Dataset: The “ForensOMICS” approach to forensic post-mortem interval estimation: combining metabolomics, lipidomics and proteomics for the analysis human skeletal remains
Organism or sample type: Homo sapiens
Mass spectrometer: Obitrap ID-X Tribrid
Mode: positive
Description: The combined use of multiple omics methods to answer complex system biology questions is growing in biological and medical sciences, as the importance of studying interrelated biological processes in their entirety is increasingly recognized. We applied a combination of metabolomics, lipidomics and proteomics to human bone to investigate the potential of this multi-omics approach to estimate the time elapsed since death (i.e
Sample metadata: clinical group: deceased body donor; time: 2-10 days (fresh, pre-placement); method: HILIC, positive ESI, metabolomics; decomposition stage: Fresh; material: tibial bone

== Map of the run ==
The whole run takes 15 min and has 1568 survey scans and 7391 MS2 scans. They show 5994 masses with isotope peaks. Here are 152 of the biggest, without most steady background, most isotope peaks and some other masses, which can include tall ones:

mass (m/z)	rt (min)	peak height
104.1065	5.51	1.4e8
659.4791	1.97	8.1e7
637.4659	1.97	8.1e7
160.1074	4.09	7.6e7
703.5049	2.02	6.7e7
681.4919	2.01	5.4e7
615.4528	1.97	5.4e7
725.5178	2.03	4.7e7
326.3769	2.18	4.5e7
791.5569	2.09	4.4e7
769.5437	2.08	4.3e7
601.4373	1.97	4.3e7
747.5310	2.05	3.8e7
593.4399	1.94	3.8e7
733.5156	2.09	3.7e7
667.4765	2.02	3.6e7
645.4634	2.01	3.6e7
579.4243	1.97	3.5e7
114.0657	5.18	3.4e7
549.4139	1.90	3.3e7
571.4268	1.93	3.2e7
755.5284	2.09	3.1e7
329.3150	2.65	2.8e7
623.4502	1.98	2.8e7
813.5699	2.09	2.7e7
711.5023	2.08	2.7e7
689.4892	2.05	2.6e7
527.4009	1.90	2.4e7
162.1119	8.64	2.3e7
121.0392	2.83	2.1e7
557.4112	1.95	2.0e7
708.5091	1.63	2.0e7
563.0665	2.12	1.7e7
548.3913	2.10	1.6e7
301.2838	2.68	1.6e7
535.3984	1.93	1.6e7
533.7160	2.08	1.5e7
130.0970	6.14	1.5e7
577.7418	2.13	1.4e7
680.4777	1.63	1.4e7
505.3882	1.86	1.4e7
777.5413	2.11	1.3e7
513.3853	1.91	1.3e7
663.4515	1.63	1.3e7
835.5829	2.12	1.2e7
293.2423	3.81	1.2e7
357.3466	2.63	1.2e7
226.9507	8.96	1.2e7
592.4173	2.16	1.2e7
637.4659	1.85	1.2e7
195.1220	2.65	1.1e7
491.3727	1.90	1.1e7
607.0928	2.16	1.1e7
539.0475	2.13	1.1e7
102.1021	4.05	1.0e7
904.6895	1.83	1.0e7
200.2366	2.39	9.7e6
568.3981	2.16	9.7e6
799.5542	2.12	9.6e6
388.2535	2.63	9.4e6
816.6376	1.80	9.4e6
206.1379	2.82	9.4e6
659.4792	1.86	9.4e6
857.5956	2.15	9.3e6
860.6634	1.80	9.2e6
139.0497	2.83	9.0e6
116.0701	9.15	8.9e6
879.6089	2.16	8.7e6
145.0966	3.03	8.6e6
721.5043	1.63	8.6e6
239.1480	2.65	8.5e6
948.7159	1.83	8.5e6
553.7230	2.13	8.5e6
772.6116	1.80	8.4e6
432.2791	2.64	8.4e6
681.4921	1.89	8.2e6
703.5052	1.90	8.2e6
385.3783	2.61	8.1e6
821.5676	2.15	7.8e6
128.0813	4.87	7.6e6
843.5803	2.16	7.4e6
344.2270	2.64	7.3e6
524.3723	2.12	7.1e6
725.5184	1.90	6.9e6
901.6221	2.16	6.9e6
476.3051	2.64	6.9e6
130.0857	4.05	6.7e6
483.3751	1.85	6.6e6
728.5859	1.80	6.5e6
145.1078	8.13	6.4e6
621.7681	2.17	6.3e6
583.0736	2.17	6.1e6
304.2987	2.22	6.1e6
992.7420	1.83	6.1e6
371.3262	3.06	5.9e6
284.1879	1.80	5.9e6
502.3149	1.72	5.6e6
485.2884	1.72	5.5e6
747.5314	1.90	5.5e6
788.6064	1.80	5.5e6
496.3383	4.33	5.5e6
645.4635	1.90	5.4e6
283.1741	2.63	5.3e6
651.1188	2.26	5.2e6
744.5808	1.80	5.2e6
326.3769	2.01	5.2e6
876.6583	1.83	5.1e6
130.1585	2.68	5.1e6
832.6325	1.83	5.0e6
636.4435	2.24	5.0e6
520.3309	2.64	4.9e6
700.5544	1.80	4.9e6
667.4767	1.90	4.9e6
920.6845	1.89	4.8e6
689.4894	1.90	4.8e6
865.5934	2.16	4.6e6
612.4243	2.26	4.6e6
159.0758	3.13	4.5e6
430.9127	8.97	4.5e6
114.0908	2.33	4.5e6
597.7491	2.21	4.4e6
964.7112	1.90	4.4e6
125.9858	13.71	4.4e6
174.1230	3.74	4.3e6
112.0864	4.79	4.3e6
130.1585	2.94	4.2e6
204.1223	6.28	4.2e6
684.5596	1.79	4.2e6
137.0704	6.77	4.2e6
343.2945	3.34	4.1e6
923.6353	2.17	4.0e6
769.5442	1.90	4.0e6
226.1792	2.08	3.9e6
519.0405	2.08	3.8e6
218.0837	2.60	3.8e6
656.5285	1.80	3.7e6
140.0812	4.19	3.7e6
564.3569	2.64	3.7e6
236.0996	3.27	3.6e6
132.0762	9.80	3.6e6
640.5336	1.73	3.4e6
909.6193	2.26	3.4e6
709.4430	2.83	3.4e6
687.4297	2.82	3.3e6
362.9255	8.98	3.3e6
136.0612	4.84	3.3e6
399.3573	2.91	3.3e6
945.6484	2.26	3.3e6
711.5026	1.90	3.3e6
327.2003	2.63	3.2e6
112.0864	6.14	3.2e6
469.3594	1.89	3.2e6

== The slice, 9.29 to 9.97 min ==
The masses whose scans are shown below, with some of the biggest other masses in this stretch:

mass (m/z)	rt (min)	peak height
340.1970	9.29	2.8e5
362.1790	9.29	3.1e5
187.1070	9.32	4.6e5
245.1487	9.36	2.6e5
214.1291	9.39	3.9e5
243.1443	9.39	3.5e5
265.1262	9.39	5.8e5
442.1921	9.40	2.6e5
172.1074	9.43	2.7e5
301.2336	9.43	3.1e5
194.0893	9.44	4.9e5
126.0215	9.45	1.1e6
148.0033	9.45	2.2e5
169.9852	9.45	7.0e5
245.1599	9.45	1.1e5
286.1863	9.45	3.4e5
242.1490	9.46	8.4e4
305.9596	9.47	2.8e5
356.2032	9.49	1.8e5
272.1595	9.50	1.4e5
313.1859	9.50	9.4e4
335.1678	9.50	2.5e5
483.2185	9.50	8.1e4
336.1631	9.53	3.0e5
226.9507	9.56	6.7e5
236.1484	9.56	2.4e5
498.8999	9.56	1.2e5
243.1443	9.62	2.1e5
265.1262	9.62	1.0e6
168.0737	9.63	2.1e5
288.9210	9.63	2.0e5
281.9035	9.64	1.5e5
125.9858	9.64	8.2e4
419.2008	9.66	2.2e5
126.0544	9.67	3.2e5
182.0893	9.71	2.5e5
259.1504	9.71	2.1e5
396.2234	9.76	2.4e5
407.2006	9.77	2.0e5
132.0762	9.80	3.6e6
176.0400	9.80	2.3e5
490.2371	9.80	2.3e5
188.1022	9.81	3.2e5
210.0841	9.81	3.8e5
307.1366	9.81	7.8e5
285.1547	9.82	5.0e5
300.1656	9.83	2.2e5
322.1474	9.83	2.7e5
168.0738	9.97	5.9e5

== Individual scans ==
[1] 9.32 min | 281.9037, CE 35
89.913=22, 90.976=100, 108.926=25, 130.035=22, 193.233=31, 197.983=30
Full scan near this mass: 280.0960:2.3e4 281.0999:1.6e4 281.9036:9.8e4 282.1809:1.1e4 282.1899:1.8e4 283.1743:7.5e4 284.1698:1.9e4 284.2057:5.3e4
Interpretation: Reads as inorganic or metal-containing ion.

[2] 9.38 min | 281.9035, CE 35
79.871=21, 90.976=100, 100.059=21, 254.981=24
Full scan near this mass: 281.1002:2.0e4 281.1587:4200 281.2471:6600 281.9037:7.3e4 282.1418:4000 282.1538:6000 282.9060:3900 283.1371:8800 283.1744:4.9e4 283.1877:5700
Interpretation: Reads as inorganic or metal-containing ion.

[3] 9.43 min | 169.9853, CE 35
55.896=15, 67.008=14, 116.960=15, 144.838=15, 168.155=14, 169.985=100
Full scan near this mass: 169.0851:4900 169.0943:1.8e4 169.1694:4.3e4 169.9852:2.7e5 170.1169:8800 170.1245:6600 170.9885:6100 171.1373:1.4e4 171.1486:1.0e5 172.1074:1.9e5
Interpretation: Reads as inorganic or metal-containing ion.

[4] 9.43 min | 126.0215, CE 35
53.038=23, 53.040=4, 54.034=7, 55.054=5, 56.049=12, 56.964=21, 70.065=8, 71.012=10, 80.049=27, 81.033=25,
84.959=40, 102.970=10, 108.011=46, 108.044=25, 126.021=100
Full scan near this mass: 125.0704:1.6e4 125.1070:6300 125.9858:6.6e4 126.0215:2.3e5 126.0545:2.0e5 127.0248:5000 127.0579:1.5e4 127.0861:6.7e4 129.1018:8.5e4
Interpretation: [M+H]+ of C2H7NO3S, probably Taurine, NCCS(=O)(=O)O. The spectrum may be mixed.

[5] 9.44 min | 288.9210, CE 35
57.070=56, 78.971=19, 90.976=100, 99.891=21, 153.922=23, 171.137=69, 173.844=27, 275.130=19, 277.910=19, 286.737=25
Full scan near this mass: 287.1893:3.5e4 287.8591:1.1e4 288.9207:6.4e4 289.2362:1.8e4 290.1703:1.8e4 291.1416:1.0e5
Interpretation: Formula: undetermined. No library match.

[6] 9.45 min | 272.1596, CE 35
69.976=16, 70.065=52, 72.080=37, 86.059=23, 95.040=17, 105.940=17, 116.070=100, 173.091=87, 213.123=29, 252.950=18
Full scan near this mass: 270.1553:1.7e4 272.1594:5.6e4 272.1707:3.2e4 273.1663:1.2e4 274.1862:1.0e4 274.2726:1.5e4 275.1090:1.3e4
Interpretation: [M+H]+ of C12H21N3O4; a weak lead is Val-Gly-Pro, CC(C)C(N)C(=O)NCC(=O)N1CCCC1C(=O)O or something close to it. Class: Polypeptides.
Assigned peaks: 213.123 C10H17N2O3+ (C2H5NO lost); 173.091 C7H13N2O3+ (C5H9NO lost); 116.070 C5H10NO2+; 86.059 C4H8NO+; 72.080 C4H10N+; 70.065 C4H8N+

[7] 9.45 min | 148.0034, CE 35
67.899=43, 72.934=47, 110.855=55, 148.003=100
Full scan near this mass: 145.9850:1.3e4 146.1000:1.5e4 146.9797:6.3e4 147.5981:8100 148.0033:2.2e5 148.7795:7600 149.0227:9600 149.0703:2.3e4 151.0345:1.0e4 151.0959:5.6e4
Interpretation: Elutes with scan 4, and together they fit one molecule, C2H7NO3S, as [M+H]+ there and [M+Na]+ here. So this ion is probably C2H7NNaO3S+.

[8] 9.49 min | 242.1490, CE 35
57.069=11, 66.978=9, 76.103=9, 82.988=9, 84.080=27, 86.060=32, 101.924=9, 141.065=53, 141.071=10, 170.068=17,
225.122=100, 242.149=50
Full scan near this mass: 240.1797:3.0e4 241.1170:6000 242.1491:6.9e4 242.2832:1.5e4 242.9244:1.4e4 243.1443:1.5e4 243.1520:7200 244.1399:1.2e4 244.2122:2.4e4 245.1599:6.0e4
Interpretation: Ion C11H20N3O3+, likely [M+H]+ of C11H19N3O3; structure open.
Assigned peaks: 242.149 C11H20N3O3+ precursor; 225.122 C11H17N2O3+ (NH3 lost); 170.068 C7H10N2O3+•; 141.065 C6H9N2O2+; 86.060 C4H8NO+; 84.080 C5H10N+; 57.069 C4H9+
Ranked candidates for C11H19N3O3 [M+H]+: NCCCCC1NC(=O)C2CC(O)CN2C1=O (in silico): 0.12; not listed: 0.88

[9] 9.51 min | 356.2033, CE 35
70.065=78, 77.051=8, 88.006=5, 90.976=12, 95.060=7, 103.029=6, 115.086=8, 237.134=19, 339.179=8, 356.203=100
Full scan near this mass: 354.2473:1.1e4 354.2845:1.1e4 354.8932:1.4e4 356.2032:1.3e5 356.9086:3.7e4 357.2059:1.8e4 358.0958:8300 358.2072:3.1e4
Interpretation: Formula: undetermined. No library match.

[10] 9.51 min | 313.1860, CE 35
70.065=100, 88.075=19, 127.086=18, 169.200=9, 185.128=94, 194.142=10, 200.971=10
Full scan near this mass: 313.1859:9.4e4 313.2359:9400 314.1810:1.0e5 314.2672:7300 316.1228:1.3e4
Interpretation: Ion C14H25N4O4+, likely [M+H]+ of C14H24N4O4; structure open.
Assigned peaks: 185.128 C9H17N2O2+; 127.086 C6H11N2O+; 88.075 C4H10NO+; 70.065 C4H8N+
Ranked candidates for C14H24N4O4 [M+H]+: CC(N)C(=O)NCC(=O)N1CCCC1C(=O)N1CCOCC1 (in silico): 0.14; not listed: 0.86

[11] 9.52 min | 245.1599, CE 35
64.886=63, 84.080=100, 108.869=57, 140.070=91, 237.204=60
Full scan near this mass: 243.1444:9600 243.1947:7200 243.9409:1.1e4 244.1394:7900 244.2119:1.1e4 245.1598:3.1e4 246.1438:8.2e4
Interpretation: Best ion formula, uncertain: C10H21N4O3+. This scan alone may not settle the call.
Assigned peaks: 140.070 C7H10NO2+; 84.080 C5H10N+

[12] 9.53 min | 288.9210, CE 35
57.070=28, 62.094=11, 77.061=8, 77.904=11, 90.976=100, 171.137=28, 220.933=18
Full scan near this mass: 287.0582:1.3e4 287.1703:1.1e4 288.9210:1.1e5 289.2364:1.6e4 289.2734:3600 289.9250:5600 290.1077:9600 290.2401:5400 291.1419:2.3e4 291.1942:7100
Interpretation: Formula: undetermined. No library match.

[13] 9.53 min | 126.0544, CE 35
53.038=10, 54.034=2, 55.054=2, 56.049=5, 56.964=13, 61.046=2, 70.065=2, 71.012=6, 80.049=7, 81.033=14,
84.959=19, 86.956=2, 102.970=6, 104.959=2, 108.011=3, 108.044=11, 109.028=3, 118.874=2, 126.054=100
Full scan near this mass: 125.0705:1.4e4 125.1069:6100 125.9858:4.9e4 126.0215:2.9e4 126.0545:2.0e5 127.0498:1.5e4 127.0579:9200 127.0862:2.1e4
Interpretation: Ion C6H8NO2+, likely [M+H]+ of C6H7NO2; structure open.
Assigned peaks: 126.054 C6H8NO2+ precursor; 109.028 C6H5O2+ (NH3 lost); 108.044 C6H6NO+ (H2O lost); 81.033 C5H5O+ (CH3NO lost); 80.049 C5H6N+ (CH2O2 lost); 71.012 C3H3O2+ (C3H5N lost); 70.065 C4H8N+ (C2O2 lost); 56.049 C3H6N+ (C3H2O2 lost); 55.054 C4H7+ (C2HNO2 lost); 54.034 C3H4N+ (C3H4O2 lost); 53.038 C4H5+ (C2H3NO2 lost)
Ranked candidates for C6H7NO2 [M+H]+: 7-methyl-4H-1,4-oxazepin-5-one, CC1=CC(=O)NC=CO1: 0.09; 2-methyl-4H-1,4-oxazepin-5-one, CC1=CNC(=O)C=CO1: 0.06; Cc1occc(=O)c1N (in silico): 0.04; 2-methyl-1,4-oxazepin-6-ol, CC1=CN=CC(O)=CO1: 0.03; Cc1c(N)occc1=O (in silico): 0.03; not listed: 0.75

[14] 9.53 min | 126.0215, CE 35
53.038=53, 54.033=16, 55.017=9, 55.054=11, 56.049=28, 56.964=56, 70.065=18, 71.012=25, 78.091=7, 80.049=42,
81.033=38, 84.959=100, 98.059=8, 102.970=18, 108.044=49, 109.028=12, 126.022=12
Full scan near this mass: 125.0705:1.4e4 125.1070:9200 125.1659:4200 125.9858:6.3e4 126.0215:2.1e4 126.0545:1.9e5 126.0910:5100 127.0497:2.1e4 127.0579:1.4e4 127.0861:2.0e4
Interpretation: Ion formula C2H8NO3S+; adduct and structure open. The spectrum may be mixed.

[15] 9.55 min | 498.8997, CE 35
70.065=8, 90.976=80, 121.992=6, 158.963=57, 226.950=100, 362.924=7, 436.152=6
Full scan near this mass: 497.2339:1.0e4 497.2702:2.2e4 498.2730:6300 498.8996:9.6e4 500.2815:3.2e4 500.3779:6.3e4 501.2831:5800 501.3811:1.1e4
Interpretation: Reads as salt cluster ion.

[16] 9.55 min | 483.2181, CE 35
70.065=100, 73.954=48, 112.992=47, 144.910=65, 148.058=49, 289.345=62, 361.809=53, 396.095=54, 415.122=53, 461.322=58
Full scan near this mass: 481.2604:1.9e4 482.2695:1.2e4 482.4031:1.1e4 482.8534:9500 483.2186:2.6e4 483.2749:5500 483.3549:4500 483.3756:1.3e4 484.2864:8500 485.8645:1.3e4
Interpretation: Best ion formula, uncertain: C20H31N6O8+. This ion alone may not settle the call. Much of the strong signal is not assigned to this ion. The spectrum may be mixed.

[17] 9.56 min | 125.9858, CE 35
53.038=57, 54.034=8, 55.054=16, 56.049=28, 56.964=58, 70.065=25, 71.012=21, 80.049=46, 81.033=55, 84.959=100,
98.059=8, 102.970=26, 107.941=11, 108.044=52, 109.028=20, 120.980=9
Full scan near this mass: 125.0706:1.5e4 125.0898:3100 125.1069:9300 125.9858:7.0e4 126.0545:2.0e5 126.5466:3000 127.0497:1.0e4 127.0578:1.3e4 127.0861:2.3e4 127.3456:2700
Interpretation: Formula: undetermined. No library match. The spectrum may be mixed.

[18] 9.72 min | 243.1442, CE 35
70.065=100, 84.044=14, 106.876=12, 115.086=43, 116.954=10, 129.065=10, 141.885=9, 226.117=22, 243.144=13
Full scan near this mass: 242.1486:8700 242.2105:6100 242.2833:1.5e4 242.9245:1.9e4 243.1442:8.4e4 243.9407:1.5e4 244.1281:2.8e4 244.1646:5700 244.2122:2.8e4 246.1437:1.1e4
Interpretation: Ion C10H19N4O3+, likely [M+H]+ of C10H18N4O3; structure open.
Assigned peaks: 243.144 C10H19N4O3+ precursor; 226.117 C10H16N3O3+ (NH3 lost); 129.065 C5H9N2O2+; 115.086 C5H11N2O+; 84.044 C4H6NO+; 70.065 C4H8N+
Ranked candidates for C10H18N4O3 [M+H]+: NC(=O)CCC(N)C(=O)NC(=O)C1CCCN1 (in silico): 0.07; 2-(pyrrolidine-2-carbonylamino)pentanediamide, NC(=O)CCC(NC(=O)C1CCCN1)C(N)=O (in silico): 0.06; not listed: 0.87

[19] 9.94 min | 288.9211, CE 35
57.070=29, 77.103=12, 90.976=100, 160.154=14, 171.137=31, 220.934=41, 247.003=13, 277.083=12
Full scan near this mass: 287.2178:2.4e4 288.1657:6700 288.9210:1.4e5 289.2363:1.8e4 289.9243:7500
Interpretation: Formula: undetermined. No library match.

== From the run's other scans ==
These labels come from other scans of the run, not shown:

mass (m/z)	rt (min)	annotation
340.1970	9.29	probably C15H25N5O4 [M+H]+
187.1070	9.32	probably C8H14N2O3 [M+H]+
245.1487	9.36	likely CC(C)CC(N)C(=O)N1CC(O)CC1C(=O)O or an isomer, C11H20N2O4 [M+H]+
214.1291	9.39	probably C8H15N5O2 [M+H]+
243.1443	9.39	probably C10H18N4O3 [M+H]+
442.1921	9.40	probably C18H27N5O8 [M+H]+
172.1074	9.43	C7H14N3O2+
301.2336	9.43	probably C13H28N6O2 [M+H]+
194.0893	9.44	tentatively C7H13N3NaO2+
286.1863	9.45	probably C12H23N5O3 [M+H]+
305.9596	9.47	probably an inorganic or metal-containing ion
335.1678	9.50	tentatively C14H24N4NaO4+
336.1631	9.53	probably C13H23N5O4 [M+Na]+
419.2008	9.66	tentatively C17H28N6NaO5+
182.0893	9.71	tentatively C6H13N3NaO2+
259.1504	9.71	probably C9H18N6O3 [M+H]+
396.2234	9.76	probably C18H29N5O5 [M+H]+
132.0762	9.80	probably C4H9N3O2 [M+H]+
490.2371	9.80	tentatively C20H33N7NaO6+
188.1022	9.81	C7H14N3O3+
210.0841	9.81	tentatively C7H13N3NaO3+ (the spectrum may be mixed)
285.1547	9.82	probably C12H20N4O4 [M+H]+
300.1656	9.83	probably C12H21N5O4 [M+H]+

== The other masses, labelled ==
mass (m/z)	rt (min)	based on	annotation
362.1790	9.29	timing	probably [M+Na]+ of the molecule that gives 340.1970 (C15H25N5O4)
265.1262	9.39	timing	probably [M+Na]+ of the molecule that gives 243.1443 (C10H18N4O3)
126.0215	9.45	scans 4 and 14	likely Taurine, C2H7NO3S [M+H]+ (the spectrum may be mixed)
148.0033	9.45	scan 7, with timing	probably [M+Na]+ of the molecule that gives 126.0215 (likely Taurine)
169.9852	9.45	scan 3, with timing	probably [M+2Na-H]+ of the molecule that gives 126.0215 (likely Taurine)
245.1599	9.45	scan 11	tentatively C10H21N4O3+
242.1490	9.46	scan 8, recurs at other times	probably C11H19N3O3 [M+H]+ (perhaps background, or a peak's tail)
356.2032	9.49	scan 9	not assigned
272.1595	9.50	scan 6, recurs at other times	tentatively Val-Gly-Pro or an isomer, C12H21N3O4 [M+H]+ (perhaps background, or a peak's tail)
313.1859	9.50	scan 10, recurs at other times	probably C14H24N4O4 [M+H]+ (perhaps background, or a peak's tail)
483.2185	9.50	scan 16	tentatively C20H31N6O8+ (the spectrum may be mixed)
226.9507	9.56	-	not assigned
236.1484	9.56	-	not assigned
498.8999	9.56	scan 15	probably a salt cluster ion
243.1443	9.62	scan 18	probably C10H18N4O3 [M+H]+
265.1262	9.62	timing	probably [M+Na]+ of the molecule that gives 243.1443 (C10H18N4O3)
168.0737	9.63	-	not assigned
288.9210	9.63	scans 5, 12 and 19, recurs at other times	not assigned (perhaps background, or a peak's tail)
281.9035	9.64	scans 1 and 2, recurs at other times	probably an inorganic or metal-containing ion (perhaps background, or a peak's tail)
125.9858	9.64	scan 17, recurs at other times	not assigned (perhaps background, or a peak's tail)
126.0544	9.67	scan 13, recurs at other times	probably C6H7NO2 [M+H]+ (perhaps background, or a peak's tail)
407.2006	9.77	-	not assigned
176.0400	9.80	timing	probably [M+2Na-H]+ of the molecule that gives 132.0762 (C4H9N3O2)
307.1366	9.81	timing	probably [M+Na]+ of the molecule that gives 285.1547 (C12H20N4O4)
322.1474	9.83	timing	probably [M+Na]+ of the molecule that gives 300.1656 (C12H21N5O4)
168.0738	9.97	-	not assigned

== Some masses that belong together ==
- At 9.29 min, 2 masses probably come from one molecule, C15H25N5O4: 340.1970 [M+H]+ and 362.1790 [M+Na]+.
- At 9.39 min, 2 masses probably come from one molecule, C10H18N4O3: 243.1443 [M+H]+ and 265.1262 [M+Na]+.
- At 9.45 min, 3 masses probably come from one molecule, likely Taurine (C2H7NO3S): 126.0215 [M+H]+, 148.0033 [M+Na]+ and 169.9852 [M+2Na-H]+.
- At 9.62 min, 2 masses probably come from one molecule, C10H18N4O3: 243.1443 [M+H]+ and 265.1262 [M+Na]+.
- At 9.80 min, 2 masses probably come from one molecule, C4H9N3O2: 132.0762 [M+H]+ and 176.0400 [M+2Na-H]+.
- At 9.82 min, 2 masses probably come from one molecule, C12H20N4O4: 285.1547 [M+H]+ and 307.1366 [M+Na]+.
- At 9.83 min, 2 masses probably come from one molecule, C12H21N5O4: 300.1656 [M+H]+ and 322.1474 [M+Na]+.